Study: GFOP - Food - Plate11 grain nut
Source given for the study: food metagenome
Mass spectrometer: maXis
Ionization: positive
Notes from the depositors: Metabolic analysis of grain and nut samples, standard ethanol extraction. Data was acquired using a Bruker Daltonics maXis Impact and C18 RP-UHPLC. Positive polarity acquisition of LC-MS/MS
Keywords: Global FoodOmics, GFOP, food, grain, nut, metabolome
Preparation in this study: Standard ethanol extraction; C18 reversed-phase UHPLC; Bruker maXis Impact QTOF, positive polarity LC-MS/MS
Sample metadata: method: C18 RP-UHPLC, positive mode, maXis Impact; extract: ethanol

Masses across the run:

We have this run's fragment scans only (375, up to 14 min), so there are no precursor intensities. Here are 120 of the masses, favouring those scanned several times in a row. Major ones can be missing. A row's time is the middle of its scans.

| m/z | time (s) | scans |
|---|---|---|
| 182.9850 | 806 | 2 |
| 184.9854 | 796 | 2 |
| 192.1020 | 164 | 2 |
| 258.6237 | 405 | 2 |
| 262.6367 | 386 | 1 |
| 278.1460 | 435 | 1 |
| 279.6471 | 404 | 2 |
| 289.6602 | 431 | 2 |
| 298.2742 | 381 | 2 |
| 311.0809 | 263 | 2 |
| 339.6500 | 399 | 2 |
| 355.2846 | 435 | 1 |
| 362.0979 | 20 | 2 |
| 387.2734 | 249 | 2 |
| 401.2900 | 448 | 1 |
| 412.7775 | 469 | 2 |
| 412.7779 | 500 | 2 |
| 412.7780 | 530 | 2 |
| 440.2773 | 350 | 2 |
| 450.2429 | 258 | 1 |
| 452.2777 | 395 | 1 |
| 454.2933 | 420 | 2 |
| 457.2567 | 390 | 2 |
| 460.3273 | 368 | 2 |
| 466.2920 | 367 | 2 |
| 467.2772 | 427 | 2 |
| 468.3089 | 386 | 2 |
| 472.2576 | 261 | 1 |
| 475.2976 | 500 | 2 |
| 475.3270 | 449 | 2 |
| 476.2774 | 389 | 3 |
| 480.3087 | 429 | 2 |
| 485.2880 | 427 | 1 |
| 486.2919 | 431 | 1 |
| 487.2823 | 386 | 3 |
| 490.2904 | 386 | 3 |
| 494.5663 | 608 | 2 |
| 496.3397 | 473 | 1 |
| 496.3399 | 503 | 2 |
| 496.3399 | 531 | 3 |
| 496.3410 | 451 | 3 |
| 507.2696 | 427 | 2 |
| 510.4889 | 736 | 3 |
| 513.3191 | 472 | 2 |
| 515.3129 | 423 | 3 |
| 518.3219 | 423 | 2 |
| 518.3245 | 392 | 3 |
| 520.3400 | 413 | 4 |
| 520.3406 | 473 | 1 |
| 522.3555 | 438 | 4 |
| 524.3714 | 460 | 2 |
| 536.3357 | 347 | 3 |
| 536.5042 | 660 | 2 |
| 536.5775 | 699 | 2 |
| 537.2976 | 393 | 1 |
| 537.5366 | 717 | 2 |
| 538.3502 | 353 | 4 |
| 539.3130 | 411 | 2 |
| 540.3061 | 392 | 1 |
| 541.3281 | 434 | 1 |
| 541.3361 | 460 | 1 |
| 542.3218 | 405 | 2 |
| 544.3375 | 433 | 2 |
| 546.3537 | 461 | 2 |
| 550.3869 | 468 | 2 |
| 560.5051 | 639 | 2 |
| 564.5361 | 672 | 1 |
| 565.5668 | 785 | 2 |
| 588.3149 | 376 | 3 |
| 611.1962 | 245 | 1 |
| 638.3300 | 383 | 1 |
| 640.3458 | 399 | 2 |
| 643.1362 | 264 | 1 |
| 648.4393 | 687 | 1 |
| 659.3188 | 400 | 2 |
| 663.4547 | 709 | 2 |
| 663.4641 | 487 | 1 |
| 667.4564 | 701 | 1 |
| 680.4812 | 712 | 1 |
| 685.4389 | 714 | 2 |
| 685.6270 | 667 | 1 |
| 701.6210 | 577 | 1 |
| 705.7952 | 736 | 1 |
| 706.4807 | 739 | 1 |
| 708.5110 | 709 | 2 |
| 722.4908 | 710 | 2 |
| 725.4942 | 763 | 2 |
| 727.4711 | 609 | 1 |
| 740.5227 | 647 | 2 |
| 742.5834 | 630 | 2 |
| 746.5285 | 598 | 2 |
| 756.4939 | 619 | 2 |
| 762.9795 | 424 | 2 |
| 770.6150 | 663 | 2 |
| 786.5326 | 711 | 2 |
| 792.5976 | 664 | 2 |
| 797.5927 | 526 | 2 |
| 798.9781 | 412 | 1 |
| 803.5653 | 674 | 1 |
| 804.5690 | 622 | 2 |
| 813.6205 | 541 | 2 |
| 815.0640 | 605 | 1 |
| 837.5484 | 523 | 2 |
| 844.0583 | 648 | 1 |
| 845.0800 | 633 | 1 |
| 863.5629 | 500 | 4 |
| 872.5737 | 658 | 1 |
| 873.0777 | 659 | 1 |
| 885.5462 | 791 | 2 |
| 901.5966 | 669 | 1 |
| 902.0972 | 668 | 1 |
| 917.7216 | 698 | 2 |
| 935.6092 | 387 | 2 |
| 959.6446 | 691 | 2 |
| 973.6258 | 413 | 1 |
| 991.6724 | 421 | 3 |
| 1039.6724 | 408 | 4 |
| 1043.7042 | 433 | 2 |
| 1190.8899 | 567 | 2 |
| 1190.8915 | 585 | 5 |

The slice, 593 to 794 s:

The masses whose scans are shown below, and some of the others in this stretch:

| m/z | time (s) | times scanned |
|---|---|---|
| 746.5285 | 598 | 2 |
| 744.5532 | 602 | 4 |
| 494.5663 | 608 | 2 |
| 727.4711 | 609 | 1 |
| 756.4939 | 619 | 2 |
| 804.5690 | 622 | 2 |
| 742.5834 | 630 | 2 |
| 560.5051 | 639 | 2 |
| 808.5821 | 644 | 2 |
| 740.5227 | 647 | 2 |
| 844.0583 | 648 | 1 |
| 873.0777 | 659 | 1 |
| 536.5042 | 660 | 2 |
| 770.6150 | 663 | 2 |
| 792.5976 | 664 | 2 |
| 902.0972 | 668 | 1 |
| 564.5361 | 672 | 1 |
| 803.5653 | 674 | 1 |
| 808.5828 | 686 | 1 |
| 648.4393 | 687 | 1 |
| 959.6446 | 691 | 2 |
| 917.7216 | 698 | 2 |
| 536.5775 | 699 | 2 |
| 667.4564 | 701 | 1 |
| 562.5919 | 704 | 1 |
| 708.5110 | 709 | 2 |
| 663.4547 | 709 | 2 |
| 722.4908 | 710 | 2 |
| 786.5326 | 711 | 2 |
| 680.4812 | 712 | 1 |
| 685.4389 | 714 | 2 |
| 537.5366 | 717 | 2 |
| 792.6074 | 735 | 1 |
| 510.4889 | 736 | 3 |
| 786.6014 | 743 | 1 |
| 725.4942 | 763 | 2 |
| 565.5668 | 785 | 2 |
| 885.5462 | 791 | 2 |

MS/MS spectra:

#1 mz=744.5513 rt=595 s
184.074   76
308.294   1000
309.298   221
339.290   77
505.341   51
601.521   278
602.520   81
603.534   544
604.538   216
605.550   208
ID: Ion formula C41H79NO8P+; adduct and structure open. Estimated probability 0.95. Likely class: Glycerophospholipids.
Annotated peaks: m/z 605.550 C39H73O4+; m/z 603.534 C39H71O4+; m/z 601.521 C39H69O4+; m/z 339.290 C21H39O3+; m/z 308.294 C20H38NO+

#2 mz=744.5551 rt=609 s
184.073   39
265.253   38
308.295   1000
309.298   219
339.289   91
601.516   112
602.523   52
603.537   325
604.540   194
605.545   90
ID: Level 3: PE 36:2 | C41H78NO8P | [M+H]+. Only the total of carbons and double bonds is known.
Annotated peaks: m/z 603.537 C39H71O4+; m/z 339.289 C21H39O3+; m/z 308.295 C20H38NO+

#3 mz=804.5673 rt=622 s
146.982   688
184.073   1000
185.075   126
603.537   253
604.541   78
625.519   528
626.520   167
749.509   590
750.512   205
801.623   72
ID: Unknown.

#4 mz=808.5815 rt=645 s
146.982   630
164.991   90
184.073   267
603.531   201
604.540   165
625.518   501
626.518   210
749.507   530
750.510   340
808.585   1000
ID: Ion formula C44H84NNaO8P+; adduct and structure open. Estimated probability 0.95. Likely class: Glycerophospholipids.
Annotated peaks: m/z 808.585 C44H84NNaO8P+ precursor; m/z 749.507 C41H75NaO8P+ (loss of C3H9N); m/z 603.531 C37H72NaO4+; m/z 146.982 C2H5NaO4P+

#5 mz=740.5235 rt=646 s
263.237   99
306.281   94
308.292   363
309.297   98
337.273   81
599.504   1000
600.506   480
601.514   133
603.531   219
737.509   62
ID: phosphatidylethanolamine; PE 36:4; C41H74NO8P; [M+H]+.
Annotated peaks: m/z 599.504 C39H67O4+; m/z 263.237 C18H31O+

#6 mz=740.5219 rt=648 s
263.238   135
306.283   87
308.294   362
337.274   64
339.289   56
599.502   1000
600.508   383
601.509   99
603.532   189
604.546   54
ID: Fragments are those of a phosphatidylethanolamine. Mass fits PE 36:4, C41H74NO8P, as [M+H]+. Sum composition; the individual chains are not resolved.
Annotated peaks: m/z 599.502 C39H67O4+; m/z 339.289 C21H39O3+; m/z 337.274 C21H37O3+; m/z 308.294 C20H38NO+; m/z 263.238 C18H31O+

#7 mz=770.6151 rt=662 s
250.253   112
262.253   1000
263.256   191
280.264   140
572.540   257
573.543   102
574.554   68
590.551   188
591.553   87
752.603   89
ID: [M+H]+ of HexCer 38:2;O3, C44H83NO9. Estimated probability 0.99.
Annotated peaks: m/z 752.603 C44H82NO8+ (loss of H2O); m/z 590.551 C38H72NO3+; m/z 574.554 C38H72NO2+; m/z 572.540 C38H70NO2+; m/z 280.264 C18H34NO+; m/z 262.253 C18H32N+; m/z 250.253 C17H32N+

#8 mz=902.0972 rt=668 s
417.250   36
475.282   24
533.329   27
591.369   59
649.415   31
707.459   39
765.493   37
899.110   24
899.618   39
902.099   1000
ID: No annotation.

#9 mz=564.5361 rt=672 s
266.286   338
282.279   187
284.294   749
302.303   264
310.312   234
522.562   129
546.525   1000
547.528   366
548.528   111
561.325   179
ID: Tentatively the lipid Cer 36:2;O2 (C36H69NO3, [M+H]+). This scan alone may not settle the call. Estimated probability 0.58.
Annotated peaks: m/z 546.525 C36H68NO2+ (loss of H2O); m/z 310.312 C20H40NO+; m/z 284.294 C18H38NO+; m/z 282.279 C18H36NO+

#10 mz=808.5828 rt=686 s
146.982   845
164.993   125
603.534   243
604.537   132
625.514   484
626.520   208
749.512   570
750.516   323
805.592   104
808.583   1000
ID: C44H84NNaO8P+; most likely C44H84NO8P as [M+Na]+. No structure assigned. Estimated probability 0.70. Likely class: Glycerophospholipids.
Annotated peaks: m/z 808.583 C44H84NNaO8P+ precursor; m/z 750.516 C41H76NaO8P+•; m/z 749.512 C41H75NaO8P+ (loss of C3H9N); m/z 164.993 C2H7NaO5P+; m/z 146.982 C2H5NaO4P+

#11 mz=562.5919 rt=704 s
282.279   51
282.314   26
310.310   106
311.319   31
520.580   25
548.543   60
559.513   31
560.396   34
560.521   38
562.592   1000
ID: Ion formula probably C38H76NO+. Estimated probability 0.72.
Annotated peaks: m/z 562.592 C38H76NO+ precursor; m/z 520.580 C36H74N+ (loss of C2H2O); m/z 310.310 C20H40NO+; m/z 282.279 C18H36NO+

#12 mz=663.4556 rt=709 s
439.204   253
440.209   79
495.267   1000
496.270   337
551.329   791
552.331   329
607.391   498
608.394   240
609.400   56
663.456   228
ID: [M+H]+ of Tris(2,4-di-tert-butylphenyl)phosphate (C42H63O4P); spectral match. CC(C)(C)c1ccc(OP(=O)(Oc2ccc(C(C)(C)C)cc2C(C)(C)C)Oc2ccc(C(C)(C)C)cc2C(C)(C)C)c(C(C)(C)C)c1 Regioisomers cannot be ruled out by MS2.
Annotated peaks: m/z 663.456 C42H64O4P+ precursor; m/z 607.391 C38H56O4P+ (loss of C4H8); m/z 551.329 C34H48O4P+; m/z 495.267 C30H40O4P+; m/z 439.204 C26H32O4P+

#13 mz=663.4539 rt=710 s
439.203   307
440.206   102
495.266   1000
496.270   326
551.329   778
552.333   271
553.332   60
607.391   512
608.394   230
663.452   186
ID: Tris(2,4-di-tert-butylphenyl)phosphate, C42H63O4P, [M+H]+, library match (level 2). SMILES CC(C)(C)c1ccc(OP(=O)(Oc2ccc(C(C)(C)C)cc2C(C)(C)C)Oc2ccc(C(C)(C)C)cc2C(C)(C)C)c(C(C)(C)C)c1 Stereochemistry is not determined.
Annotated peaks: m/z 663.452 C42H64O4P+ precursor; m/z 607.391 C38H56O4P+ (loss of C4H8); m/z 551.329 C34H48O4P+; m/z 495.266 C30H40O4P+; m/z 439.203 C26H32O4P+

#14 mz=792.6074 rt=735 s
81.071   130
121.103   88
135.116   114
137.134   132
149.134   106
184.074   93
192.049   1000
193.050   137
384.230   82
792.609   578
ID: Unassigned.

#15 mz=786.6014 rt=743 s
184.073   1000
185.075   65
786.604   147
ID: [M+H]+ of PC 36:2, C44H84NO8P (rule-based lipid annotation).

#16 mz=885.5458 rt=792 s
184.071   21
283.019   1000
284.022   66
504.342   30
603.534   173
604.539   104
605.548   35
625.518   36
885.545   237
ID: C45H83NaO13P+; most likely C45H83O13P as [M+Na]+. No structure assigned. Estimated probability 0.96. Likely class: Glycerophospholipids.
Annotated peaks: m/z 885.545 C45H83NaO13P+ precursor; m/z 283.019 C6H13NaO9P+

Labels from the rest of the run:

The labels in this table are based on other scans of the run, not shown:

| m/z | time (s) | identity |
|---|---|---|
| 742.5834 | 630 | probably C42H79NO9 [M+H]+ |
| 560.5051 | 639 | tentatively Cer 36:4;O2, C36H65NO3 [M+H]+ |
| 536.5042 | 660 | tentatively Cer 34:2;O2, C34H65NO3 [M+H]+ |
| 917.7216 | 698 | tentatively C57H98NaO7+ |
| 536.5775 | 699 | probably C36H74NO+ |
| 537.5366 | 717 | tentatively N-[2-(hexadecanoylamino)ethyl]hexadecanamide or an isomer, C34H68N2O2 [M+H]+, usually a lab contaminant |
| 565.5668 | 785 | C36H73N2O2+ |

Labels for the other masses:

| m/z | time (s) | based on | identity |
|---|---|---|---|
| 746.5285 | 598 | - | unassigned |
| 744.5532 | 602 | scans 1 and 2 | PE 36:2, C41H78NO8P [M+H]+ |
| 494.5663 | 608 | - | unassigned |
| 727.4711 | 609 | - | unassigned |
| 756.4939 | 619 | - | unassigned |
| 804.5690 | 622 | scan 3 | unassigned |
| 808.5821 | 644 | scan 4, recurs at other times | C44H84NNaO8P+ (perhaps background, or a peak's tail) |
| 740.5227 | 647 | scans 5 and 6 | PE 36:4, C41H74NO8P [M+H]+ |
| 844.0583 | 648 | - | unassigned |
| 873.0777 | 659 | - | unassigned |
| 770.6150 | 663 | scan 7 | HexCer 38:2;O3, C44H83NO9 [M+H]+ |
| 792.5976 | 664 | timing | probably [M+Na]+ of the molecule that gives 770.6150 (HexCer 38:2;O3) |
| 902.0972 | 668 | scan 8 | unassigned |
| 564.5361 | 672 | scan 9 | tentatively Cer 36:2;O2, C36H69NO3 [M+H]+ |
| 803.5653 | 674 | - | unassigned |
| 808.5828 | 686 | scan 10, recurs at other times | probably C44H84NO8P [M+Na]+ (perhaps background, or a peak's tail) |
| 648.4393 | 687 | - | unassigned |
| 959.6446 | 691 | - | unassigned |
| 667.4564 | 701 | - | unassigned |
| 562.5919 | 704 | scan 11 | tentatively C38H76NO+ |
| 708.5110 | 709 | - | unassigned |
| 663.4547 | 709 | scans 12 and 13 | putatively Tris(2,4-di-tert-butylphenyl)phosphate, C42H63O4P [M+H]+, usually a lab contaminant |
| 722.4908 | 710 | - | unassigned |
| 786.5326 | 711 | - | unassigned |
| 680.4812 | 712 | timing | probably [M+NH4]+ of the molecule that gives 663.4547 (putatively Tris(2,4-di-tert-butylphenyl)phosphate), usually a lab contaminant |
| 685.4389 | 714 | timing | probably [M+Na]+ of the molecule that gives 663.4547 (putatively Tris(2,4-di-tert-butylphenyl)phosphate), usually a lab contaminant |
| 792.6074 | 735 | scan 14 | unassigned |
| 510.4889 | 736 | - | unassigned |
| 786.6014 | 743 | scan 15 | PC 36:2, C44H84NO8P [M+H]+ |
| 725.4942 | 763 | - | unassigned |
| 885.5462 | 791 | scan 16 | probably C45H83O13P [M+Na]+ |

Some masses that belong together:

- At 663 s, 2 masses probably come from one molecule, HexCer 38:2;O3 (C44H83NO9): 770.6150 [M+H]+ and 792.5976 [M+Na]+.
- At 709 s, 3 masses probably come from one molecule, putatively Tris(2,4-di-tert-butylphenyl)phosphate (C42H63O4P), usually a lab contaminant: 663.4547 [M+H]+, 685.4389 [M+Na]+ and 680.4812 [M+NH4]+.